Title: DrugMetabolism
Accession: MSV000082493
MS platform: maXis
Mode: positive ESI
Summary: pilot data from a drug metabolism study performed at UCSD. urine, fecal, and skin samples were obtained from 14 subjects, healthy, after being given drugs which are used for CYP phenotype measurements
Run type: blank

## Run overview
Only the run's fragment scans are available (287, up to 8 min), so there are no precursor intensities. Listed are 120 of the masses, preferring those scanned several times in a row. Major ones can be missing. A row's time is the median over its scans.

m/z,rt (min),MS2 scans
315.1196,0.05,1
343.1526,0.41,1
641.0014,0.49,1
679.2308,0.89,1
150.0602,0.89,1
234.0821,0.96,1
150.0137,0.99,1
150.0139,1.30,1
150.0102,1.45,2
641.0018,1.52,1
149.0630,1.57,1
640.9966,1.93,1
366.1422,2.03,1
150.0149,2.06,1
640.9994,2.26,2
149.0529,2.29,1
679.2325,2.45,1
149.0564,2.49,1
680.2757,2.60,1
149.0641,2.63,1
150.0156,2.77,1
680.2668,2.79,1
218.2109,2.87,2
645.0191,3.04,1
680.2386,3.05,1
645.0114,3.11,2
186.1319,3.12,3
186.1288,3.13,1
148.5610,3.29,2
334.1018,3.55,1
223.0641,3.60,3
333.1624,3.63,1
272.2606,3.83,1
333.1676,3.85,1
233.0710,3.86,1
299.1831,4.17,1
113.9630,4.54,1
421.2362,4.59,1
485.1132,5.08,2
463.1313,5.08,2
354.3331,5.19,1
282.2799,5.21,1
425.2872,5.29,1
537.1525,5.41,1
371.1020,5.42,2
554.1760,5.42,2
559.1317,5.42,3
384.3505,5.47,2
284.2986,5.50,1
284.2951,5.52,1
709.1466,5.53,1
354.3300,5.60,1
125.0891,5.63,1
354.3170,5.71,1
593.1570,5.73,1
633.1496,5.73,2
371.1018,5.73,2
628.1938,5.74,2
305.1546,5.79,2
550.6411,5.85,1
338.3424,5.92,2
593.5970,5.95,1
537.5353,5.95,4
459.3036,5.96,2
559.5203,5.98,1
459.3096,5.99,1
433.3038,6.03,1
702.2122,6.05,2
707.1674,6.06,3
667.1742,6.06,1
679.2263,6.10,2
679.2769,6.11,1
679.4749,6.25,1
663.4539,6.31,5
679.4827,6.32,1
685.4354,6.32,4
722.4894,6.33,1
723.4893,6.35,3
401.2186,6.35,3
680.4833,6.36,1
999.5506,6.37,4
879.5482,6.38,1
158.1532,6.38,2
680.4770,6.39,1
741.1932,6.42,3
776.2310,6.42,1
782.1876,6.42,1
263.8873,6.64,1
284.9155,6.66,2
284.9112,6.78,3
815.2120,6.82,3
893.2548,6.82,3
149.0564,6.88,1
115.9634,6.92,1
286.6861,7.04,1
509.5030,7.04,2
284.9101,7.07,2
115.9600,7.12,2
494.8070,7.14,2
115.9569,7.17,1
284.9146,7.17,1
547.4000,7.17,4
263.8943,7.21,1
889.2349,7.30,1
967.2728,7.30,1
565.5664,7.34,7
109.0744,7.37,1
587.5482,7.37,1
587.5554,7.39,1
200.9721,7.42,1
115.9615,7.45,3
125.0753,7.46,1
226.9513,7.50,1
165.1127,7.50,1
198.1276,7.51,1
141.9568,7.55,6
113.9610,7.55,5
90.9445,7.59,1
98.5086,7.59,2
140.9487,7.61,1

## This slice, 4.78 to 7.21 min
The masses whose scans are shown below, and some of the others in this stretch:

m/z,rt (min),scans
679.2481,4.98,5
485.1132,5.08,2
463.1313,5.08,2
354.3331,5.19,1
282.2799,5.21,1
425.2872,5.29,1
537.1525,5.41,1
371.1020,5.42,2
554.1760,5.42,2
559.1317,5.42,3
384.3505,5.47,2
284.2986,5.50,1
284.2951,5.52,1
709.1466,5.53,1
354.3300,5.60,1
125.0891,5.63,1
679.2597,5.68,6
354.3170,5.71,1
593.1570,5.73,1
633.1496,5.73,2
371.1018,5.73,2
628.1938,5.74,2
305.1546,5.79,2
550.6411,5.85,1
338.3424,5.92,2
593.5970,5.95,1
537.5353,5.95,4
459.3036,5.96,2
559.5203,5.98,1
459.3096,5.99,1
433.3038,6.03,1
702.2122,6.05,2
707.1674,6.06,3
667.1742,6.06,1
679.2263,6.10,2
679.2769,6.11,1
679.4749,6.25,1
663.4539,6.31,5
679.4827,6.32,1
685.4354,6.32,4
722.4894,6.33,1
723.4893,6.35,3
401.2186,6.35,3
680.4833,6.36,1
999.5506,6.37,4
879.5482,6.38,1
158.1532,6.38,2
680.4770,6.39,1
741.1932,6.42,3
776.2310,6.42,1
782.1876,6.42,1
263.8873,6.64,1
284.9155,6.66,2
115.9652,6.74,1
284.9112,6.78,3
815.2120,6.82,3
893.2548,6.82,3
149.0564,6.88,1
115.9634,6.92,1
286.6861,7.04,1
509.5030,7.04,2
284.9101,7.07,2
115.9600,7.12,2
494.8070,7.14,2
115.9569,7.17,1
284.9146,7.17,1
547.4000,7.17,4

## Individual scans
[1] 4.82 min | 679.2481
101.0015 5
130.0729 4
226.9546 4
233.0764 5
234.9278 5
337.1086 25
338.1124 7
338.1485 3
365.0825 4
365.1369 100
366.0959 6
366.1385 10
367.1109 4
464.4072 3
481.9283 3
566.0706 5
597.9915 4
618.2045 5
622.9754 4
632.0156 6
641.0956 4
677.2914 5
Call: No formula scored well. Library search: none.

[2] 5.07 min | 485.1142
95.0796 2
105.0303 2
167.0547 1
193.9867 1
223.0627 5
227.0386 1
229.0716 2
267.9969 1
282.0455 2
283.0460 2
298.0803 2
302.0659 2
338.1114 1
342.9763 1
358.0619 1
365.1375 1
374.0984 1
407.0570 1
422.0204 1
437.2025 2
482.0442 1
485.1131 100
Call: Tentative composition C23H21F3N2NaO3S+. Another ion of the same compound would help confirm this.

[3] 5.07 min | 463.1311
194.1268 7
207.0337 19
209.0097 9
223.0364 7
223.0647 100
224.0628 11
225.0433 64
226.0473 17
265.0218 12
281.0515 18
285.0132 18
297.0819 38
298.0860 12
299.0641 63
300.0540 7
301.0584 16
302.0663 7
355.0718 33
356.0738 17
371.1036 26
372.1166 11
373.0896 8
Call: No formula scored well. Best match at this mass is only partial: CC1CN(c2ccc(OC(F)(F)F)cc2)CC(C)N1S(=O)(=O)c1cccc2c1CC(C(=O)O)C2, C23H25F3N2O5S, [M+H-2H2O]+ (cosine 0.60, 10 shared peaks).

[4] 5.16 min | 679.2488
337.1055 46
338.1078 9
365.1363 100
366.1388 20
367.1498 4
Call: Candidate ion formulas, none certain: C29H43O18+ 0.08. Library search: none.

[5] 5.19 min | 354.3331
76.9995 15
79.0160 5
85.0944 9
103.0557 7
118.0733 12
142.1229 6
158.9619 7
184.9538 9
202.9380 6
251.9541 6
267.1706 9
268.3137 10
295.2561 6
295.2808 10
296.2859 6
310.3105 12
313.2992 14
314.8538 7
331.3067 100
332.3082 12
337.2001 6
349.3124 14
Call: Tentative composition C22H44NO2+. This scan alone may not settle the call. Much of the strong signal is not assigned to this ion.

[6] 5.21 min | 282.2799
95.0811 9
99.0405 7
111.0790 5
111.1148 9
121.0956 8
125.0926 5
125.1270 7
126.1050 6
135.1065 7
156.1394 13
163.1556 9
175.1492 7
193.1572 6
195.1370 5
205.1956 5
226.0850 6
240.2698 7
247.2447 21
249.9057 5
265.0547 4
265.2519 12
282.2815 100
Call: Neutral losses: NH3 to 265.2519, C2H2O to 240.2698. No formula scored well. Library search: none.

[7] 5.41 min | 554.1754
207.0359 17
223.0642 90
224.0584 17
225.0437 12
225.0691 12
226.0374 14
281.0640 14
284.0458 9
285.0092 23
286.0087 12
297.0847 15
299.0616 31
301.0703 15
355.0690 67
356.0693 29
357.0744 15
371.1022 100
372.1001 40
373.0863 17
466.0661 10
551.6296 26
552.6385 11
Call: Reads as siloxane background ion.

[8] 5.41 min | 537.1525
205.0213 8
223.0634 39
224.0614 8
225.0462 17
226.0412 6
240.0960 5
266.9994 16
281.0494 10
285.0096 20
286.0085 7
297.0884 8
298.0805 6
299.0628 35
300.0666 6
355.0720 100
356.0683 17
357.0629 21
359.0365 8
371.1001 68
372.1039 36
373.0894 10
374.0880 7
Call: Reads as siloxane background ion.

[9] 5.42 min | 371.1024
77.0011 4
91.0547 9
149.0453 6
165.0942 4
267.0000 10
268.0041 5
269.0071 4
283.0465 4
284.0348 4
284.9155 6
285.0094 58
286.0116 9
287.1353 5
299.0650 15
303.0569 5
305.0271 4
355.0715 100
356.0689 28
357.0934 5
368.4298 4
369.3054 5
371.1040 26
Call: Reads as siloxane background ion.

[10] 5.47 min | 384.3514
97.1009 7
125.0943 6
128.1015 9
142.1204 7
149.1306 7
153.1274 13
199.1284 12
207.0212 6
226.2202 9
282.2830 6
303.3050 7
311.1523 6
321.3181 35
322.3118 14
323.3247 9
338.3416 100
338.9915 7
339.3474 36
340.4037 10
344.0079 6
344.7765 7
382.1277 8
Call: Tentative composition C23H46NO3+. This scan alone may not settle the call.
Peak formulas, by exact mass: 338.3416 C22H44NO+; 322.3118 C21H40NO+; 303.3050 C22H39+; 153.1274 C10H17O+; 149.1306 C11H17+; 142.1204 C8H16NO+; 125.0943 C8H13O+; 97.1009 C7H13+

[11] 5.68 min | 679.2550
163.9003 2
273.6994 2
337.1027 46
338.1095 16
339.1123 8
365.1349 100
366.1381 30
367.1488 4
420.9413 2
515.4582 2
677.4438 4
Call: Candidate ion formulas, none certain: C40H39O10+ 0.20. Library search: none.

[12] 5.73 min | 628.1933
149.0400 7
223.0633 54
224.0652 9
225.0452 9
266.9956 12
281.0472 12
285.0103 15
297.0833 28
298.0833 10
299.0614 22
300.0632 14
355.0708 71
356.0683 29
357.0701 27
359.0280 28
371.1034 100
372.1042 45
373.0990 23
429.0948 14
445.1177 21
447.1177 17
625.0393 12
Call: No formula scored well. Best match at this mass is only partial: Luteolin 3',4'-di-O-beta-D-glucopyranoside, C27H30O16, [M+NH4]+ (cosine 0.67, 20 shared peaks).

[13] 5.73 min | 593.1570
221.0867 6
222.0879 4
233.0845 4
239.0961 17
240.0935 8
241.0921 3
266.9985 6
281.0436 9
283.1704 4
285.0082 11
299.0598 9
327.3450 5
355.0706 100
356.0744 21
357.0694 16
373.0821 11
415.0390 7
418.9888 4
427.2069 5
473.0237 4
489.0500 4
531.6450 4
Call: Reads as siloxane background ion. This scan alone may not settle the call.

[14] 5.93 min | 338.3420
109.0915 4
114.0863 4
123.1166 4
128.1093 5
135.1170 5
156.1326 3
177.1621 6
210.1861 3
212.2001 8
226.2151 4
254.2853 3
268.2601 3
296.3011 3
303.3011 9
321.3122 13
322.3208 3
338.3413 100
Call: A weak lead: FA 22:1 amide, C22H43NO, [M+H]+.
Peak formulas, by exact mass: 338.3413 precursor; 321.3122 C22H41O+; 303.3011 C22H39+; 268.2601 C17H34NO+; 254.2853 C17H36N+; 226.2151 C14H28NO+; 212.2001 C13H26NO+; 210.1861 C13H24NO+; 177.1621 C13H21+; 135.1170 C10H15+; 123.1166 C9H15+

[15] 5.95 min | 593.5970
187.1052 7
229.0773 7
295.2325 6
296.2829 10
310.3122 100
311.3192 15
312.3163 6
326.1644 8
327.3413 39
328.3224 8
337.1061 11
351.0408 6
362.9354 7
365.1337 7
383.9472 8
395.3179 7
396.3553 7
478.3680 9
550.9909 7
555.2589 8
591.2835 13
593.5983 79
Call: Tentative composition C38H77N2O2+.
Ranked candidates for C38H76N2O2 [M+H]+: CCCCCCCCCCCCCCCCCC(=O)NCCNC(=O)CCCCCCCCCCCCCCCCC: 0.38; CC(C)CCCCCCCCCCCCCCC(=O)NCCNC(=O)CCCCCCCCCCCCCCC(C)C: 0.12; something else: 0.50
Peak formulas, by exact mass: 593.5983 precursor; 328.3224 C20H42NO2+; 310.3122 C20H40NO+

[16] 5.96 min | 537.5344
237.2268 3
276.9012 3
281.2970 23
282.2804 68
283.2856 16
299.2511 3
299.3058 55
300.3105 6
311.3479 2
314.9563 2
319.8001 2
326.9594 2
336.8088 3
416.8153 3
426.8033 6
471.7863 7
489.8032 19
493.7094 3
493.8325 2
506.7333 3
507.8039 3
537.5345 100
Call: Tentatively N-[2-(hexadecanoylamino)ethyl]hexadecanamide, CCCCCCCCCCCCCCCC(=O)NCCNC(=O)CCCCCCCCCCCCCCC or a related isomer (C34H68N2O2, [M+H]+). This scan alone may not settle the call.
Peak formulas, by exact mass: 537.5345 precursor; 299.3058 C18H39N2O+; 282.2804 C18H36NO+

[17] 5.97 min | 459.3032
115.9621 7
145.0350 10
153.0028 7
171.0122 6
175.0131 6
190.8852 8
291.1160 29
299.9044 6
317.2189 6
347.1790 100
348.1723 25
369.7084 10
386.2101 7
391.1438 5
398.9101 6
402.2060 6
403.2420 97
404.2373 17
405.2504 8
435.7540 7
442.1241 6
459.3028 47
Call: Likely formula C28H43O3P ([M+H]+, ion C28H44O3P+). This scan alone may not settle the call.
Ranked candidates for C28H43O3P [M+H]+: bis(2,4-ditert-butylphenyl) hydrogen phosphite, CC(C)(C)c1ccc(OP(O)Oc2ccc(C(C)(C)C)cc2C(C)(C)C)c(C(C)(C)C)c1: 0.48; bis(2,6-ditert-butylphenyl) hydrogen phosphite, CC(C)(C)c1cccc(C(C)(C)C)c1OP(O)Oc1c(C(C)(C)C)cccc1C(C)(C)C: 0.03; something else: 0.49
Peak formulas, by exact mass: 459.3028 precursor; 405.2504 C24H38O3P+; 403.2420 C24H36O3P+; 347.1790 C20H28O3P+; 291.1160 C16H20O3P+

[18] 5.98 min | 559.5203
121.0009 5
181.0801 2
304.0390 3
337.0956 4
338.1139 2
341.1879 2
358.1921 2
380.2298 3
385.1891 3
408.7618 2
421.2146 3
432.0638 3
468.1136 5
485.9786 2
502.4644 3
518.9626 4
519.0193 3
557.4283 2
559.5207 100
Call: Elutes with scan 16, and the two masses fit one molecule, C34H68N2O2, as [M+H]+ there and [M+Na]+ here. The ion is then C34H68N2NaO2+.

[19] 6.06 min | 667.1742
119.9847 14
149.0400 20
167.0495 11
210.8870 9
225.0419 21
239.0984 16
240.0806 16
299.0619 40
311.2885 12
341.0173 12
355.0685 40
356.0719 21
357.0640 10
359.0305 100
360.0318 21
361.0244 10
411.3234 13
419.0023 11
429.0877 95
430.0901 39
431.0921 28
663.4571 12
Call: Reads as siloxane background ion.

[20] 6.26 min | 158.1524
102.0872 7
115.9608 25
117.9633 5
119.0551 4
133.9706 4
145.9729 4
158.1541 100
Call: Tentative composition C9H20NO+.

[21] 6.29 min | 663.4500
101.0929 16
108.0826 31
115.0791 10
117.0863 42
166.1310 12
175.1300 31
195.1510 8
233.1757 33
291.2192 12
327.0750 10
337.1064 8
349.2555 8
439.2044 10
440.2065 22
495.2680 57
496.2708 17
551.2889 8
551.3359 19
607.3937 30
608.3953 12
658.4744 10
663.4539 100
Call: The ion is C42H64O4P+. This scan alone may not settle the call.

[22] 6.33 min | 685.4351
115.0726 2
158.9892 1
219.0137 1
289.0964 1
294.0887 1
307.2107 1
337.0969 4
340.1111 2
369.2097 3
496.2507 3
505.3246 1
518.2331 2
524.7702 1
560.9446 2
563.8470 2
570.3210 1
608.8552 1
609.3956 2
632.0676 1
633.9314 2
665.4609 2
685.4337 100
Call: The ion is C42H63NaO4P+. Another ion of the same compound would help confirm this.

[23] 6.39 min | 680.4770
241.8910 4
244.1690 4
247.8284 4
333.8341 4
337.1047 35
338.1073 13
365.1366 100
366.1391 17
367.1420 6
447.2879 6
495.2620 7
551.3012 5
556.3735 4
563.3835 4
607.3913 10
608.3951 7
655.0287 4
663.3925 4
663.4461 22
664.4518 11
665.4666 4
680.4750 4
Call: Tentative composition C42H67NO4P+. This scan alone may not settle the call. Much of the strong signal is not assigned to this ion.

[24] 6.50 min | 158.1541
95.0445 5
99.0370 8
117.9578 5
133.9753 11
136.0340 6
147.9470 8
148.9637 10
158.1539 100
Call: Tentative composition C9H20NO+.

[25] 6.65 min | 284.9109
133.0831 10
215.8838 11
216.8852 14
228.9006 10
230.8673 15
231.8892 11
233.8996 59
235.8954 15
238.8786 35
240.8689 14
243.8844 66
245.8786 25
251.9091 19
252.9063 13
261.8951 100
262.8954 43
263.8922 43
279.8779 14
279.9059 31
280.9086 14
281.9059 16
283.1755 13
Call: Reads as inorganic or metal-containing ion. This scan alone may not settle the call.

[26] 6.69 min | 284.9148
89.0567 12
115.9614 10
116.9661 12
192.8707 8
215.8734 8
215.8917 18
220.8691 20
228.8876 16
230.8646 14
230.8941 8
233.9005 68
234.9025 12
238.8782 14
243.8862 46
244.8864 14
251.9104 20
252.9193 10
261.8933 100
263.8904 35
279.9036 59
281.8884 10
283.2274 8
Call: Reads as inorganic or metal-containing ion. This scan alone may not settle the call.

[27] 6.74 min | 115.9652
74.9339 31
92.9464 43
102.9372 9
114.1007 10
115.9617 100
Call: Reads as inorganic or metal-containing ion.

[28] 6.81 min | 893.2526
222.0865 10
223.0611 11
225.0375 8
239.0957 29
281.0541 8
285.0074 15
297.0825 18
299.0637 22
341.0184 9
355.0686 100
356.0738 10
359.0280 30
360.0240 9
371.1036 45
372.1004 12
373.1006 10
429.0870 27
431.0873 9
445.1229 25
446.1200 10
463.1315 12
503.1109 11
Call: Reads as siloxane background ion.

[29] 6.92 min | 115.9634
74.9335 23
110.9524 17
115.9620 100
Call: Reads as inorganic or metal-containing ion. This scan alone may not settle the call.

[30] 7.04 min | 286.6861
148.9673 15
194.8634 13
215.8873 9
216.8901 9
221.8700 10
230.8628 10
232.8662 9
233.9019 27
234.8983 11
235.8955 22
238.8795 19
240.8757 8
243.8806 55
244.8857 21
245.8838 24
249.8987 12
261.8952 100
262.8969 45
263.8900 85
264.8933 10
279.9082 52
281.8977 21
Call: Reads as inorganic or metal-containing ion. This scan alone may not settle the call.

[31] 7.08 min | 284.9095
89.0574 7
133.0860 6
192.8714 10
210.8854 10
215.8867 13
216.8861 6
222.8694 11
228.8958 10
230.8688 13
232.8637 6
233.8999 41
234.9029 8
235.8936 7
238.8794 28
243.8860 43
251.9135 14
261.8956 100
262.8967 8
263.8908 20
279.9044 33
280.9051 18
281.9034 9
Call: Reads as inorganic or metal-containing ion. This scan alone may not settle the call.

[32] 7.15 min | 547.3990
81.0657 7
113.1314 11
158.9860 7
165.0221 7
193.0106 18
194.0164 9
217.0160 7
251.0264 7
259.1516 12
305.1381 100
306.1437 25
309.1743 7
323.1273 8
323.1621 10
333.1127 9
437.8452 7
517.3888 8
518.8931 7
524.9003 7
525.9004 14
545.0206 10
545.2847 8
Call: Likely formula C33H54O6 ([M+H]+, ion C33H55O6+).
Peak formulas, by exact mass: 517.3888 C32H53O5+; 305.1381 C17H21O5+; 259.1516 C13H23O5+; 193.0106 C9H5O5+; 113.1314 C8H17+

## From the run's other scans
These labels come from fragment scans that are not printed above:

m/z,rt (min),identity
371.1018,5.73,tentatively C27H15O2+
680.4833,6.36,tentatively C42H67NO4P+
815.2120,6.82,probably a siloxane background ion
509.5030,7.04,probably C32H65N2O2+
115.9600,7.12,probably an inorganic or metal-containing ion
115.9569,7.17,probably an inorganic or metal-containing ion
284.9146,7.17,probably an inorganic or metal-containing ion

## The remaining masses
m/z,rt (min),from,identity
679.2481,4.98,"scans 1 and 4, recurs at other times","unassigned (perhaps background, or a peak's tail)"
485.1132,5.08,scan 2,tentatively C23H21F3N2NaO3S+
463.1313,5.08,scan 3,unassigned
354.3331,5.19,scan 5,tentatively C22H44NO2+ (the spectrum may be mixed)
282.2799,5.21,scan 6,unassigned
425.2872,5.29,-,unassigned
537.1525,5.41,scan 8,probably a siloxane background ion
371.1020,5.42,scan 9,probably a siloxane background ion
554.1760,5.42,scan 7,probably a siloxane background ion
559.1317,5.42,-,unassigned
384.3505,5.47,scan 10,tentatively C23H46NO3+
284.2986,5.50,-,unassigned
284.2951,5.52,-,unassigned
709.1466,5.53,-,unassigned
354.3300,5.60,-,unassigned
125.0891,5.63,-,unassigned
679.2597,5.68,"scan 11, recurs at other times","unassigned (perhaps background, or a peak's tail)"
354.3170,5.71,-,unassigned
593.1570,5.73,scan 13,probably a siloxane background ion
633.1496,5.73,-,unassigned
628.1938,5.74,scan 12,unassigned
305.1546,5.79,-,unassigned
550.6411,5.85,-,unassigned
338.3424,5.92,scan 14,"tentatively FA 22:1 amide, C22H43NO [M+H]+, usually a lab contaminant"
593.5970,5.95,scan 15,tentatively C38H77N2O2+
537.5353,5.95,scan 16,"tentatively N-[2-(hexadecanoylamino)ethyl]hexadecanamide or an isomer, C34H68N2O2 [M+H]+, usually a lab contaminant"
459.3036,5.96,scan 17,probably C28H43O3P [M+H]+
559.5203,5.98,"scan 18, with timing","probably [M+Na]+ of the molecule that gives 537.5353 (tentatively N-[2-(hexadecanoylamino)ethyl]hexadecanamide or an isomer), usually a lab contaminant"
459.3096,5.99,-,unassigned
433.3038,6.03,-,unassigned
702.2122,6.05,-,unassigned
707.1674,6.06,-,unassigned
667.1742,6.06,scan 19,probably a siloxane background ion
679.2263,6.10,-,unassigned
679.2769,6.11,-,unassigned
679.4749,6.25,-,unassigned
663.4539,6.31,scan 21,probably C42H64O4P+
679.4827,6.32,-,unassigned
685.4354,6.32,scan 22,probably C42H63NaO4P+
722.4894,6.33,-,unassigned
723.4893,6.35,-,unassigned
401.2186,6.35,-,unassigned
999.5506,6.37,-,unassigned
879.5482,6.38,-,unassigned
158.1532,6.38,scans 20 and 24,tentatively C9H20NO+
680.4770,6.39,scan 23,tentatively C42H67NO4P+ (the spectrum may be mixed)
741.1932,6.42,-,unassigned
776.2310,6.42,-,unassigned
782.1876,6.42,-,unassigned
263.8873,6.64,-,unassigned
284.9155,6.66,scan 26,probably an inorganic or metal-containing ion
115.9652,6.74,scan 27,probably an inorganic or metal-containing ion
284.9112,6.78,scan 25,probably an inorganic or metal-containing ion
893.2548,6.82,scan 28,probably a siloxane background ion
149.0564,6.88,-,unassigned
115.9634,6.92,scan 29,probably an inorganic or metal-containing ion
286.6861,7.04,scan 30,probably an inorganic or metal-containing ion
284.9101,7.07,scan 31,probably an inorganic or metal-containing ion
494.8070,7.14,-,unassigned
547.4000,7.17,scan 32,probably C33H54O6 [M+H]+

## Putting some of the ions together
- At 5.95 min, 2 masses probably come from one molecule, tentatively N-[2-(hexadecanoylamino)ethyl]hexadecanamide or an isomer (C34H68N2O2), usually a lab contaminant: 537.5353 [M+H]+ and 559.5203 [M+Na]+.